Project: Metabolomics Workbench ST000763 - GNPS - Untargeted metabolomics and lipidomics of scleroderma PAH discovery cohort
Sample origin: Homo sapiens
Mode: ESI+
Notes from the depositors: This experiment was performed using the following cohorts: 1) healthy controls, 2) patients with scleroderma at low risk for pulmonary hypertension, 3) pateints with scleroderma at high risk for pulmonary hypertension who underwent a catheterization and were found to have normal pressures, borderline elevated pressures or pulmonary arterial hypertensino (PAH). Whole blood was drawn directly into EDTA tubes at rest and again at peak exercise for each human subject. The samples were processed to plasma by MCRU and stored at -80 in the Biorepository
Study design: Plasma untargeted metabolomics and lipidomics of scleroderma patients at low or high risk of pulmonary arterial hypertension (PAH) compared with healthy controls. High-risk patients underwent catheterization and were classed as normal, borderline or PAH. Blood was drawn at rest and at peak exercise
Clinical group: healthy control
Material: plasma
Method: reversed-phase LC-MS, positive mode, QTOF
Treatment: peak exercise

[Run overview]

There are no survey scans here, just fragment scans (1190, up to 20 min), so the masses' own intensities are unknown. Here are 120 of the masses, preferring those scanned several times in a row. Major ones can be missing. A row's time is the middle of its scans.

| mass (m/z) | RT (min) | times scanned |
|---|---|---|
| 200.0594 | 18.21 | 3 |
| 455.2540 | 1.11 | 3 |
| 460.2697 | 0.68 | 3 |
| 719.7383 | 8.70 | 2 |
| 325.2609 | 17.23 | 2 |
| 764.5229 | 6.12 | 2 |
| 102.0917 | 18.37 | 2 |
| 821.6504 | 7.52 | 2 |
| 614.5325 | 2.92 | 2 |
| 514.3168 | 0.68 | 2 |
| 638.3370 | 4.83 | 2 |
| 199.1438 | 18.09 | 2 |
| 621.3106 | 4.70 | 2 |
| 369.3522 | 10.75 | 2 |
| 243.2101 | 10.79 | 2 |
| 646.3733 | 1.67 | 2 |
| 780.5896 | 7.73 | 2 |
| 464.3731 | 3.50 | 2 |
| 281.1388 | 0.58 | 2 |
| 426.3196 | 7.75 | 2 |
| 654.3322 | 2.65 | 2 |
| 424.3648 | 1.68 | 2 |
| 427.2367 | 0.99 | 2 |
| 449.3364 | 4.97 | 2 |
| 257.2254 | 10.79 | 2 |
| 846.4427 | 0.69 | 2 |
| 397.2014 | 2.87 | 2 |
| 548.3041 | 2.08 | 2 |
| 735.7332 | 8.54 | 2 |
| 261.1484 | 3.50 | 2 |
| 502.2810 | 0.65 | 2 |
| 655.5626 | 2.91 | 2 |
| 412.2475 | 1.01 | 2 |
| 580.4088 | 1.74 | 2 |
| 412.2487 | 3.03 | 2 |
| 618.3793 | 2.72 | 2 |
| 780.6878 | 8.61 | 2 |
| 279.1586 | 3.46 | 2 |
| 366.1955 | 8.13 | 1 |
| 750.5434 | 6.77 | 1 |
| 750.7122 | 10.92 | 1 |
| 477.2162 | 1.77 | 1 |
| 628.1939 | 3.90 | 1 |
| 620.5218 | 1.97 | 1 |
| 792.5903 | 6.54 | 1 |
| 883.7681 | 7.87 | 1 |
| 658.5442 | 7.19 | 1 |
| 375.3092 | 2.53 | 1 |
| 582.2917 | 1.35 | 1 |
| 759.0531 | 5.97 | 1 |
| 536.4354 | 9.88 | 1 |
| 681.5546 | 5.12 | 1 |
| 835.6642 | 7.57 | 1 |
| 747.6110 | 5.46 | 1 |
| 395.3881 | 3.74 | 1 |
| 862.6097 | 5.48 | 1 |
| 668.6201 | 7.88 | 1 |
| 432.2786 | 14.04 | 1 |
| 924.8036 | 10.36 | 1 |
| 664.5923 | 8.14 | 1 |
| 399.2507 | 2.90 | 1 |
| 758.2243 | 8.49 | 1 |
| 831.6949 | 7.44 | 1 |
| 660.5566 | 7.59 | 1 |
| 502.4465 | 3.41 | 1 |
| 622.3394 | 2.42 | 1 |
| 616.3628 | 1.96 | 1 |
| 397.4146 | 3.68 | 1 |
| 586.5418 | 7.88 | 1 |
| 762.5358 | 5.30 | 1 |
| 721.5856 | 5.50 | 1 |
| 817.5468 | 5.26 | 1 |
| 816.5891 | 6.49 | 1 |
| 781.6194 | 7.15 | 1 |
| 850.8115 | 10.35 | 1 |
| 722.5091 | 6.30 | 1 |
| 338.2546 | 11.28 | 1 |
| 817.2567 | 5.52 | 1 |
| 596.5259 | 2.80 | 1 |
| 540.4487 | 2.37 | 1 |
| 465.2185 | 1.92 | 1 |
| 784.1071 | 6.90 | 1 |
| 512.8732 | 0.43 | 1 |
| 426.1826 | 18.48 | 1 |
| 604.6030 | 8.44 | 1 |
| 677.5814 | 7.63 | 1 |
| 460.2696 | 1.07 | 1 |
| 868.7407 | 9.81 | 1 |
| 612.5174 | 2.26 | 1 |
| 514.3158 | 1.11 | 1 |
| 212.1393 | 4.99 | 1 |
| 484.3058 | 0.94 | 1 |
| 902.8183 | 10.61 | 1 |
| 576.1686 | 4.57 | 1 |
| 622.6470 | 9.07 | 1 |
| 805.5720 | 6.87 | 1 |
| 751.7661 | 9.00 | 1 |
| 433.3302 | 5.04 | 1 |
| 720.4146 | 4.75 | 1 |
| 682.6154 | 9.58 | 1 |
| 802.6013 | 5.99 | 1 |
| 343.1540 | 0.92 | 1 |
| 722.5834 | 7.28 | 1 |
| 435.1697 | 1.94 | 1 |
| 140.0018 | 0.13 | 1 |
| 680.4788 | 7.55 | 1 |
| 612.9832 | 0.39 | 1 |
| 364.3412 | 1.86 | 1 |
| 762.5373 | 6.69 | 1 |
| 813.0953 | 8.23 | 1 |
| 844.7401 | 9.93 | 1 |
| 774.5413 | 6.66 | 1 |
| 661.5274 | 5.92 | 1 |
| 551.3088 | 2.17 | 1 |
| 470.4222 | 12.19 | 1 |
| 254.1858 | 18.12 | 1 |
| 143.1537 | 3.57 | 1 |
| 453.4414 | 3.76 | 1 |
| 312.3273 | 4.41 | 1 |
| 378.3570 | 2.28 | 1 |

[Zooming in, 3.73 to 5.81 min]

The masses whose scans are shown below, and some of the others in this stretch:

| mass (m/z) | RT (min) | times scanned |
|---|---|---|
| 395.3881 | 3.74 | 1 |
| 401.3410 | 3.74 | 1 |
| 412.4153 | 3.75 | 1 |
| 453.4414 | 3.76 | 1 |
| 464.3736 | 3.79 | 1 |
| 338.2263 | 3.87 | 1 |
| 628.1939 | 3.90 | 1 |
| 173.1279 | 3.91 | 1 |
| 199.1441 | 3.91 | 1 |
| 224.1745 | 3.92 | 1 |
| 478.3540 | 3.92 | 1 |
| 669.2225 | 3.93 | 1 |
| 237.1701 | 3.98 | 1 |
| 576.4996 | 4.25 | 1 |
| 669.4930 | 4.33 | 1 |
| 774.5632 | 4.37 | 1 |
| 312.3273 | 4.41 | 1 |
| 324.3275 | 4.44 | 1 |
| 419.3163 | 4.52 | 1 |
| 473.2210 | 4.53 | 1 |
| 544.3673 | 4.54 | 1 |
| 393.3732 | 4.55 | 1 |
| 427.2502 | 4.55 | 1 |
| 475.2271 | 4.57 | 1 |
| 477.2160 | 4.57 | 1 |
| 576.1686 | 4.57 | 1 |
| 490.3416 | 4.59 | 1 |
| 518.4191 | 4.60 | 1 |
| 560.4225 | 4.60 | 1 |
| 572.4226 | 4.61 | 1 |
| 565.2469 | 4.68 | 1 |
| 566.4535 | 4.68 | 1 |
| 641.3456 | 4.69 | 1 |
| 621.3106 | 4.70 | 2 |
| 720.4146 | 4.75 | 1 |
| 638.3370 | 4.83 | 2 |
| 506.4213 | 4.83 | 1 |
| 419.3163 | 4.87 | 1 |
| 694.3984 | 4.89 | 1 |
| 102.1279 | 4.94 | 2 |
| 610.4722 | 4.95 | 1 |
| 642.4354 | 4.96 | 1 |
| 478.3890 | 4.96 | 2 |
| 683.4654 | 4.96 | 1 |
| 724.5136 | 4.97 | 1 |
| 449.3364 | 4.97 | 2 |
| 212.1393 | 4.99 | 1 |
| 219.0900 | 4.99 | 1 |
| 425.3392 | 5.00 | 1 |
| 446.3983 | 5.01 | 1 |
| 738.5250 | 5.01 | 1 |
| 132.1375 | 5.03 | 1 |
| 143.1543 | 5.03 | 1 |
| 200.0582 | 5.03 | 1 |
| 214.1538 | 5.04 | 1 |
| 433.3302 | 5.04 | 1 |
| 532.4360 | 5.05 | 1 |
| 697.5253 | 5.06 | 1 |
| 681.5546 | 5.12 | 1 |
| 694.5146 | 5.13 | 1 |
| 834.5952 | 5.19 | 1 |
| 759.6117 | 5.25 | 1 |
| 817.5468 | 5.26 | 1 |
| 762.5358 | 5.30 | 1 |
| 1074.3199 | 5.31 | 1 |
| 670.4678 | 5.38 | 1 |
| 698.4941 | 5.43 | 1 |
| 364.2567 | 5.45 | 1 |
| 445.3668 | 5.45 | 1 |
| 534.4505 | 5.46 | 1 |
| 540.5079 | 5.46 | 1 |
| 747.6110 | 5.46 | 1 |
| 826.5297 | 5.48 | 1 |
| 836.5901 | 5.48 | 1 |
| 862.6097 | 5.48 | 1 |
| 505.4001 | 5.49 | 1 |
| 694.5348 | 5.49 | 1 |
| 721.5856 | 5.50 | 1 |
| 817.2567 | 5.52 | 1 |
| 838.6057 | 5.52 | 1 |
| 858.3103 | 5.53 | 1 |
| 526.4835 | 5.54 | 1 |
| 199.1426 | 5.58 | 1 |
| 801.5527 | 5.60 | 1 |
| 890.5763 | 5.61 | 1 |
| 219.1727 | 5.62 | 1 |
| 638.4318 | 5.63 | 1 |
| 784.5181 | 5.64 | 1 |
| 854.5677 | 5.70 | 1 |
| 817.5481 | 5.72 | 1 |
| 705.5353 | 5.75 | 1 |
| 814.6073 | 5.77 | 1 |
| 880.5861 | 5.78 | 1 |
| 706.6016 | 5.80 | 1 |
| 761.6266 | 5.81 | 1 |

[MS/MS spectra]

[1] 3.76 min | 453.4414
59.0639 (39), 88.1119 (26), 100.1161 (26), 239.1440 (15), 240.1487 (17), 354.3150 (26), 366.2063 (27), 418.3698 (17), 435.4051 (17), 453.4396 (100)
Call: Composition C28H57N2O2+; not identified further. This ion alone may not settle the call.

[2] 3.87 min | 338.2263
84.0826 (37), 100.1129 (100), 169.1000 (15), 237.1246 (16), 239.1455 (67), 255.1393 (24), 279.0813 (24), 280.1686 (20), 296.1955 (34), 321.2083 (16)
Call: By mass alone: 100.1129 C6H14N+.

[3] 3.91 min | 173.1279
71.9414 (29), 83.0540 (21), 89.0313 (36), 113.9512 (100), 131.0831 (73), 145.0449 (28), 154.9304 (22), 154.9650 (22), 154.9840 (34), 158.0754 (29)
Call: No annotation.

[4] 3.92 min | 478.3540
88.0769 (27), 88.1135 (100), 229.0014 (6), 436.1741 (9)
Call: Tentative composition C26H49NNaO5+. This ion alone may not settle the call.
Fragment ions: m/z 88.0769 C4H10NO+; m/z 88.1135 C5H14N+

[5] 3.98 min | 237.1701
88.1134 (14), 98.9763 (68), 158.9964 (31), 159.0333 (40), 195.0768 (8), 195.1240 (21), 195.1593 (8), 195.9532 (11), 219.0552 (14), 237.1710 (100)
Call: Mass differences fit C2H2O to 195.1593, C3H6 to 195.1240. By mass alone: 88.1134 C5H14N+.

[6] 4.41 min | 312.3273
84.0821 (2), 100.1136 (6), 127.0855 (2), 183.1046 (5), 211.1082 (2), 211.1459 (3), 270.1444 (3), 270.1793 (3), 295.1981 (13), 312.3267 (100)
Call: Tentative composition C20H42NO+. This spectrum alone may not be enough to confirm it.

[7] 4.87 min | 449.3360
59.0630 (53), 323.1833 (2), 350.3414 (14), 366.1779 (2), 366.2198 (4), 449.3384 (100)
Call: Tentative composition C29H46NaO2+. This ion alone may not settle the call.

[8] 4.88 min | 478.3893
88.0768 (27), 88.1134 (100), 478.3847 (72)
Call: Formula candidates: C29H52NO4+ 0.77. Under C29H52NO4+: assigned product ions: 88.1134 C5H14N+, 88.0768 C4H10NO+.

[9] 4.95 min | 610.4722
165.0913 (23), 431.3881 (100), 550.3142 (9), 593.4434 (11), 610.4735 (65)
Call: [M+NH4]+ of C35H60O7; a weak lead is Cc1c(C)c2c(c(C)c1OC1OC(CO)C(O)C(O)C1O)CCC(C)(CCCC(C)CCCC(C)CCCC(C)C)O2 or something close to it. Class: Prenol lipids.
Fragment ions: m/z 165.0913 C10H13O2+; m/z 431.3881 C29H51O2+ (loss of C6H13NO5); m/z 593.4434 C35H61O7+ (loss of NH3); m/z 610.4735 C35H64NO7+ (precursor)

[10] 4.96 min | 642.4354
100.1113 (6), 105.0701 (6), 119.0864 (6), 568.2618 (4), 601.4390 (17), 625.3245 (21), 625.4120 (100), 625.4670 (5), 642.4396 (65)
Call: Formula candidates: C38H60NO7+ 0.41. Mass differences fit NH3 to 625.4120. By mass alone: 119.0864 C9H11+, 105.0701 C8H9+, 100.1113 C6H14N+.

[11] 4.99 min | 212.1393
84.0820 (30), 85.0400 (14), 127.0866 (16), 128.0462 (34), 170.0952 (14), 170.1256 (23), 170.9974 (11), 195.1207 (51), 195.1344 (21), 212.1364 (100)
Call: By mass alone: 85.0400 C3H5N2O+, 84.0820 C5H10N+. Often a marker: 84.0820 (lysine or pipecolate immonium); isomers are possible.

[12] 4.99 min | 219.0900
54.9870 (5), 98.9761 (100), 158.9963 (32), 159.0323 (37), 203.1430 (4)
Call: Likely metal adduct ion.

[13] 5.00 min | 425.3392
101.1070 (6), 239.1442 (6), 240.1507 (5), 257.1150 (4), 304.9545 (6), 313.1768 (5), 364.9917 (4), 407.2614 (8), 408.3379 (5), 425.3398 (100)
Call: By mass alone: 101.1070 C5H13N2+.

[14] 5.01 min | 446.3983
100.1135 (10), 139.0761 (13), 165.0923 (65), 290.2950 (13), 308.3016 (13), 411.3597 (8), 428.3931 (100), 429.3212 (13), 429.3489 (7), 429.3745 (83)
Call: Tentative composition C29H52NO2+. This ion alone may not settle the call.
Fragment ions: m/z 139.0761 C8H11O2+; m/z 165.0923 C10H13O2+; m/z 411.3597 C29H47O+ (loss of H2O + NH3); m/z 428.3931 C29H50NO+ (loss of H2O); m/z 429.3745 C29H49O2+ (loss of NH3)

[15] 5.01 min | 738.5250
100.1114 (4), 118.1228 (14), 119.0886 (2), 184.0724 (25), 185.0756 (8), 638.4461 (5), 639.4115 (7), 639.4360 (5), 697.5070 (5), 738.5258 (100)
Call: By mass alone: 118.1228 C6H16NO+, 100.1114 C6H14N+.

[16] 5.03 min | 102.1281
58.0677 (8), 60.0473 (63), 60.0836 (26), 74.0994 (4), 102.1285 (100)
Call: Tentative composition C6H16N+.

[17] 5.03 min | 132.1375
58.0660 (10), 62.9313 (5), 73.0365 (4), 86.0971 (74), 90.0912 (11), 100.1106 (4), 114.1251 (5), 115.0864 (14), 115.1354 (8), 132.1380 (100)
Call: Likely formula C7H17NO ([M+H]+, ion C7H18NO+). Class: Organonitrogen compounds.
Fragment ions: m/z 58.0660 C3H8N+ (loss of C4H10O); m/z 86.0971 C5H12N+ (loss of C2H6O); m/z 90.0912 C4H12NO+ (loss of C3H6); m/z 132.1380 C7H18NO+ (precursor)

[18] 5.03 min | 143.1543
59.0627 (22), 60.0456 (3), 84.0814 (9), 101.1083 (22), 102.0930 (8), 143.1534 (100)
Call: Likely formula C8H18N2 ([M+H]+, ion C8H19N2+).

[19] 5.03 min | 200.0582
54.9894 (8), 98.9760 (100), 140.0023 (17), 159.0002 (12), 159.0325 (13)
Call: Probably not a sample metabolite as such: calcium adduct ion, CaC7H14NO3+.

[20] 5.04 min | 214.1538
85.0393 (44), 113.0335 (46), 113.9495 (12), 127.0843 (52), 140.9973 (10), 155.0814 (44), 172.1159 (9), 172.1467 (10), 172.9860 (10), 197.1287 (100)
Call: Mass differences fit NH3 to 197.1287, C3H9N to 155.0814. By mass alone: 113.0335 C4H5N2O2+, 85.0393 C3H5N2O+.

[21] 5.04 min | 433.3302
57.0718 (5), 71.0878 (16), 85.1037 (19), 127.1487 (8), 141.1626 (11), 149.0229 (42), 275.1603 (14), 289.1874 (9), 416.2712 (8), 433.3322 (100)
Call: Composition C27H45O4+; not identified further. This scan alone may not settle the call.

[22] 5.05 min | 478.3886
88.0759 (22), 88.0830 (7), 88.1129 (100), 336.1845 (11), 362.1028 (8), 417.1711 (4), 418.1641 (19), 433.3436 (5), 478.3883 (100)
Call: Tentative composition C29H52NO4+.
Fragment ions: m/z 88.0759 C4H10NO+; m/z 88.1129 C5H14N+; m/z 478.3883 C29H52NO4+ (precursor)

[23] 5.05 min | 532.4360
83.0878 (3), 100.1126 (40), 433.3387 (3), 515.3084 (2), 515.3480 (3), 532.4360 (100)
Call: Formula candidates: C33H58NO4+ 0.38. By mass alone: 100.1126 C6H14N+.

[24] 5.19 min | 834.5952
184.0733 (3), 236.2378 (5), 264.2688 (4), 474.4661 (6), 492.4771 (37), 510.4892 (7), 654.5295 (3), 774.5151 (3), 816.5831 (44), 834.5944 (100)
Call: Tentatively the lipid Hex2Cer 32:1;O2 (C44H83NO13, [M+H]+).
Fragment ions: m/z 236.2378 C16H30N+; m/z 264.2688 C18H34N+; m/z 474.4661 C32H60NO+; m/z 492.4771 C32H62NO2+; m/z 510.4892 C32H64NO3+; m/z 654.5295 C38H72NO7+ (loss of C6H12O6); m/z 816.5831 C44H82NO12+ (loss of H2O); m/z 834.5944 C44H84NO13+ (precursor)

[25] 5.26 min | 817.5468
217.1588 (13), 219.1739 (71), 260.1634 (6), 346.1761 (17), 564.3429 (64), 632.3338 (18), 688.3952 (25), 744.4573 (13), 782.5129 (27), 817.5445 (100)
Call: Likely formula C48H69N3O7 ([M+NH4]+, ion C48H73N4O7+). Class: Benzene and substituted derivatives.
Structure candidates for C48H69N3O7 [M+NH4]+, most likely first: 0.12 CC(C)(C)c1cc(Cn2c(=O)n(Cc3cc(C(C)(C)C)c(O)c(C(C)(C)C)c3)c(=O)n(C(O)c3cc(C(C)(C)C)c(O)c(C(C)(C)C)c3)c2=O)cc(C(C)(C)C)c1O (in silico); 0.04 CC(C)(C)c1cc(Cn2c(=O)n(Cc3cc(C(C)(C)C)c(O)c(C(C)(C)C)c3)c(=O)n(Cc3cc(C(C)(C)C)c(O)c(C(C)(C)CO)c3)c2=O)cc(C(C)(C)C)c1O (in silico); 0.84 none of these
Fragment ions: m/z 217.1588 C15H21O+; m/z 219.1739 C15H23O+; m/z 346.1761 C18H24N3O4+; m/z 564.3429 C33H46N3O5+; m/z 632.3338 C36H46N3O7+ (loss of C12H27N); m/z 688.3952 C40H54N3O7+ (loss of C8H19N); m/z 744.4573 C44H62N3O7+ (loss of C4H11N); m/z 782.5129 C48H68N3O6+ (loss of H2O + NH3); m/z 817.5445 C48H73N4O7+ (precursor)

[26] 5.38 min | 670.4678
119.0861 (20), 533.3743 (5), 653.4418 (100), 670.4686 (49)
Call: Likely formula C40H60O7 ([M+NH4]+, ion C40H64NO7+).
Fragment ions: m/z 119.0861 C9H11+; m/z 653.4418 C40H61O7+ (loss of NH3); m/z 670.4686 C40H64NO7+ (precursor)

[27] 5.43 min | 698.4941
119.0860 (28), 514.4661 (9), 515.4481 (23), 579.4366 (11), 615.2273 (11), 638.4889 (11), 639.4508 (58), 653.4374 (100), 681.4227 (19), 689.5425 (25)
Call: Mass differences fit C2H7N to 653.4374. By mass alone: 119.0860 C9H11+.

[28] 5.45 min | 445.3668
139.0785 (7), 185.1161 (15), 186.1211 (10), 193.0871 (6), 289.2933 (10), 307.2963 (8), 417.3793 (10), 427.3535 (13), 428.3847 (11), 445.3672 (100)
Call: Composition C29H49O3+; not identified further. This scan alone may not settle the call.

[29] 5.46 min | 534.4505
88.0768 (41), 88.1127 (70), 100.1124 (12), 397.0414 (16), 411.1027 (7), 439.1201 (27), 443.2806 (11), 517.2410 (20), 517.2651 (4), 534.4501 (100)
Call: By mass alone: 100.1124 C6H14N+, 88.1127 C5H14N+, 88.0768 C4H10NO+.

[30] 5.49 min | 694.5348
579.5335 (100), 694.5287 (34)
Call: Tentative composition C37H77NO8P+.

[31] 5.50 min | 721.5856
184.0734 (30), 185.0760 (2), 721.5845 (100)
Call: Likely formula C39H81N2O7P ([M+H]+, ion C39H82N2O7P+).
Fragment ions: m/z 184.0734 C5H15NO4P+; m/z 721.5845 C39H82N2O7P+ (precursor)

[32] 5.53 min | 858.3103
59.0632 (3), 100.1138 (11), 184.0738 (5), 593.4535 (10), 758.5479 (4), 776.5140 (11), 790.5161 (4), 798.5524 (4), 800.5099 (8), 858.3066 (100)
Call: By mass alone: 100.1138 C6H14N+.

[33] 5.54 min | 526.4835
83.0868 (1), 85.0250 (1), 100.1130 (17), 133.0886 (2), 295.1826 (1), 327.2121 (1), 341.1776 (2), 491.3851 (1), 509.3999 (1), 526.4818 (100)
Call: Formula candidates: C32H64NO4+ 0.51. Under C32H64NO4+: assigned ions: 100.1130 C6H14N+, 83.0868 C6H11+.

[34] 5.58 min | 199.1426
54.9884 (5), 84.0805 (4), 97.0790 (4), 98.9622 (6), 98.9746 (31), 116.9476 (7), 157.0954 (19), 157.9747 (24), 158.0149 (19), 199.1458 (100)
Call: Mass differences fit C3H6 to 157.0954. By mass alone: 84.0805 C5H10N+.

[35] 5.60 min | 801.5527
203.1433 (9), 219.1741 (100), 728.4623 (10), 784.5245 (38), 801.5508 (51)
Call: [M+NH4]+ of C48H69N3O6; best candidate, uncertain: Irganox 3114, CC(C)(C)c1cc(Cn2c(=O)n(Cc3cc(C(C)(C)C)c(O)c(C(C)(C)C)c3)c(=O)n(Cc3cc(C(C)(C)C)c(O)c(C(C)(C)C)c3)c2=O)cc(C(C)(C)C)c1O. Class: Benzene and substituted derivatives.
Structure candidates for C48H69N3O6 [M+NH4]+, most likely first: 0.66 Irganox 3114, CC(C)(C)c1cc(Cn2c(=O)n(Cc3cc(C(C)(C)C)c(O)c(C(C)(C)C)c3)c(=O)n(Cc3cc(C(C)(C)C)c(O)c(C(C)(C)C)c3)c2=O)cc(C(C)(C)C)c1O; 0.34 none of these
Fragment ions: m/z 203.1433 C14H19O+; m/z 219.1741 C15H23O+; m/z 728.4623 C44H62N3O6+ (loss of C4H11N); m/z 784.5245 C48H70N3O6+ (loss of NH3); m/z 801.5508 C48H73N4O6+ (precursor)

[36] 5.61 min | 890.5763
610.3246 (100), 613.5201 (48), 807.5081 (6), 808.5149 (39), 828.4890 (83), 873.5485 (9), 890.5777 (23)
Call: Composition C46H85NO13P+; not identified further. Some main peaks are unassigned, so the spectrum may be mixed.

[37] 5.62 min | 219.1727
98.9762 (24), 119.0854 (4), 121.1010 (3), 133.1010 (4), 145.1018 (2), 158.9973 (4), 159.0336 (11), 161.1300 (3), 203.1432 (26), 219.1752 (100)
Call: Composition C15H23O+; not identified further.

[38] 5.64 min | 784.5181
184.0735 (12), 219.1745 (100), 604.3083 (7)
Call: Likely formula C48H69N3O6 ([M+H]+, ion C48H70N3O6+). Class: Benzene and substituted derivatives.
Fragment ions: m/z 219.1745 C15H23O+

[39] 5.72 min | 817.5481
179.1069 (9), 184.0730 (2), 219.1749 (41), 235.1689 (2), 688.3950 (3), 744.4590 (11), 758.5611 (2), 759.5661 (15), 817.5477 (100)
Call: Composition C48H73N4O7+; not identified further. Class: Benzene and substituted derivatives.
Structure candidates for C48H69N3O7 [M+NH4]+, most likely first: 0.08 CC(C)(C)c1cc(Cn2c(=O)n(Cc3cc(C(C)(C)C)c(O)c(C(C)(C)C)c3)c(=O)n(Cc3cc(C(C)(C)C)c(O)c(C(C)(C)CO)c3)c2=O)cc(C(C)(C)C)c1O (in silico); 0.06 CC(C)(C)c1cc(Cn2c(=O)n(Cc3cc(C(C)(C)C)c(O)c(C(C)(C)C)c3)c(=O)n(Cc3cc(C(C)(C)C)c(O)c(C(C)(C)C)c3O)c2=O)cc(C(C)(C)C)c1O (in silico); 0.86 none of these
Fragment ions: m/z 179.1069 C11H15O2+; m/z 219.1749 C15H23O+; m/z 235.1689 C15H23O2+; m/z 688.3950 C40H54N3O7+ (loss of C8H19N); m/z 744.4590 C44H62N3O7+ (loss of C4H11N); m/z 817.5477 C48H73N4O7+ (precursor)

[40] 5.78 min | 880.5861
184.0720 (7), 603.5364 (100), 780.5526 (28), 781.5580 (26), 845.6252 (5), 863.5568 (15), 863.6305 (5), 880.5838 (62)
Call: Composition C45H87NO13P+; not identified further. Class: Glycerophospholipids.
Fragment ions: m/z 184.0720 C5H15NO4P+; m/z 603.5364 C39H71O4+; m/z 781.5580 C41H82O11P+ (loss of C4H5NO2); m/z 880.5838 C45H87NO13P+ (precursor)

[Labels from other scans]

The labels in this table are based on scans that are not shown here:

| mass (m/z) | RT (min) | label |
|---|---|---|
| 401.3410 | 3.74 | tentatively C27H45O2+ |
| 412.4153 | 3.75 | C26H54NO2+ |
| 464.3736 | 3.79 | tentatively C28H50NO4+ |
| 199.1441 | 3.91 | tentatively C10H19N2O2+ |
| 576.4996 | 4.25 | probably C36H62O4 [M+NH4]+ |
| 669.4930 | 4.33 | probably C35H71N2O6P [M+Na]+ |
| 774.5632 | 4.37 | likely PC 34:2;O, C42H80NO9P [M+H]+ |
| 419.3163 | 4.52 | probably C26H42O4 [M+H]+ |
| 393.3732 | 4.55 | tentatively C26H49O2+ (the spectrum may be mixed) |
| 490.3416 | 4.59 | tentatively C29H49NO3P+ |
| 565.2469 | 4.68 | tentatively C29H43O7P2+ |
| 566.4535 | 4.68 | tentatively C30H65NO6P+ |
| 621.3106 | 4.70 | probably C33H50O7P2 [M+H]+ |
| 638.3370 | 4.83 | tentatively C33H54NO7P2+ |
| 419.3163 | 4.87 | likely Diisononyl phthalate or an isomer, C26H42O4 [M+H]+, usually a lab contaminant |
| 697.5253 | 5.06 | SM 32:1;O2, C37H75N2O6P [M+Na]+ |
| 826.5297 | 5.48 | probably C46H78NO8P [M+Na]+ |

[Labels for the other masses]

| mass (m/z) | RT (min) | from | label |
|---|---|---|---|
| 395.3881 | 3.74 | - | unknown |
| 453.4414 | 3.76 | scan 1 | probably C28H57N2O2+ |
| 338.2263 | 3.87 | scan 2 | unknown |
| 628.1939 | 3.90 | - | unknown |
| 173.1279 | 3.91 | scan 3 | unknown |
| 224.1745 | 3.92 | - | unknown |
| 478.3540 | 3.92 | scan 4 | tentatively C26H49NNaO5+ |
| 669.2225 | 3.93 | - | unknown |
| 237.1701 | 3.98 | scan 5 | unknown |
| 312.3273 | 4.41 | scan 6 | tentatively C20H42NO+ |
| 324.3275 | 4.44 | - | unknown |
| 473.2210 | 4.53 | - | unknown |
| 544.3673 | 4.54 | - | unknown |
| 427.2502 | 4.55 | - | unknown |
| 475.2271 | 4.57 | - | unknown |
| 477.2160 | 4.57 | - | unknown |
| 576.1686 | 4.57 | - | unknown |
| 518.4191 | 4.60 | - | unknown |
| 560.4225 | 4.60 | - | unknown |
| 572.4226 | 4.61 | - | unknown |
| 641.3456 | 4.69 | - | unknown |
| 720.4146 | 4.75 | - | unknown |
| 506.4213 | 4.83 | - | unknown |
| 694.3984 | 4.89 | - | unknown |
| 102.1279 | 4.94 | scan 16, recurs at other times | tentatively C6H16N+ (perhaps background, or a peak's tail) |
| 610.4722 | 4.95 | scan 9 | tentatively Cc1c(C)c2c(c(C)c1OC1OC(CO)C(O)C(O)C1O)CCC(C)(CCCC(C)CCCC(C)CCCC(C)C)O2 or an isomer, C35H60O7 [M+NH4]+ |
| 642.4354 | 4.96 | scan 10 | unknown |
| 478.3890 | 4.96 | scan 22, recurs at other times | tentatively C29H52NO4+ (perhaps background, or a peak's tail) |
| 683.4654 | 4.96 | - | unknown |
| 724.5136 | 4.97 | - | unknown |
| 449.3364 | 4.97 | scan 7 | tentatively C29H46NaO2+ |
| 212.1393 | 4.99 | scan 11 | unknown |
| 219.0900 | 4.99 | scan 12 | probably a metal adduct ion |
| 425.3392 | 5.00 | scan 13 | unknown |
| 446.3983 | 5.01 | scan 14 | tentatively C29H52NO2+ |
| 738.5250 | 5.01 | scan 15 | unknown |
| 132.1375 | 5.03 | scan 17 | probably C7H17NO [M+H]+ |
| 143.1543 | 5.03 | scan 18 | probably C8H18N2 [M+H]+ |
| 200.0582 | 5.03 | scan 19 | probably a calcium adduct ion |
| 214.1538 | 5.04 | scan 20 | unknown |
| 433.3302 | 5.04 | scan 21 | probably C27H45O4+ |
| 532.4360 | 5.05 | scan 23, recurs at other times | unknown (perhaps background, or a peak's tail) |
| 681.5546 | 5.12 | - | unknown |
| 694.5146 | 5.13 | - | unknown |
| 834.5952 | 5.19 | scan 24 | tentatively Hex2Cer 32:1;O2, C44H83NO13 [M+H]+ |
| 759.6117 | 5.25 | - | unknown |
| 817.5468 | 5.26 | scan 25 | probably C48H69N3O7 [M+NH4]+ |
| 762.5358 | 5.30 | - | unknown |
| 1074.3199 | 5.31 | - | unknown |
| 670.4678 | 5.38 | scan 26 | probably C40H60O7 [M+NH4]+ |
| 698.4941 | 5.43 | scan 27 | unknown |
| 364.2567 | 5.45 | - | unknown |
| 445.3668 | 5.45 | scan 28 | probably C29H49O3+ |
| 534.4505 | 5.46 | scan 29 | unknown |
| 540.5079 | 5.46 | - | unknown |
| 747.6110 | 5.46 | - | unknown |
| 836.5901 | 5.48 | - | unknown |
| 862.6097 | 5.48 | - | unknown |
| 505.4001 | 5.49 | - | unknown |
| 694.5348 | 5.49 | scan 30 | tentatively C37H77NO8P+ |
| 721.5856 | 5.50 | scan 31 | probably C39H81N2O7P [M+H]+ |
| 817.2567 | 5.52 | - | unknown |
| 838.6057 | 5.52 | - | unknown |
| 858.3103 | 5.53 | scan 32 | unknown |
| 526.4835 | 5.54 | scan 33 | unknown |
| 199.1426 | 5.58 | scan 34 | unknown |
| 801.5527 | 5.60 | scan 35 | tentatively Irganox 3114, C48H69N3O6 [M+NH4]+, usually a lab contaminant |
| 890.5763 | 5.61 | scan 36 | probably C46H85NO13P+ (the spectrum may be mixed) |
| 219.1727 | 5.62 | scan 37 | probably C15H23O+ |
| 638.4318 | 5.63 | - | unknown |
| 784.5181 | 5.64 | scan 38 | probably C48H69N3O6 [M+H]+ |
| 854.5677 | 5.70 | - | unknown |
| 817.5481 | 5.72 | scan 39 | C48H73N4O7+ |
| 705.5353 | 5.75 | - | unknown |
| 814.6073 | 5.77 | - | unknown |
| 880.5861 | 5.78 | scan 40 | C45H87NO13P+ |
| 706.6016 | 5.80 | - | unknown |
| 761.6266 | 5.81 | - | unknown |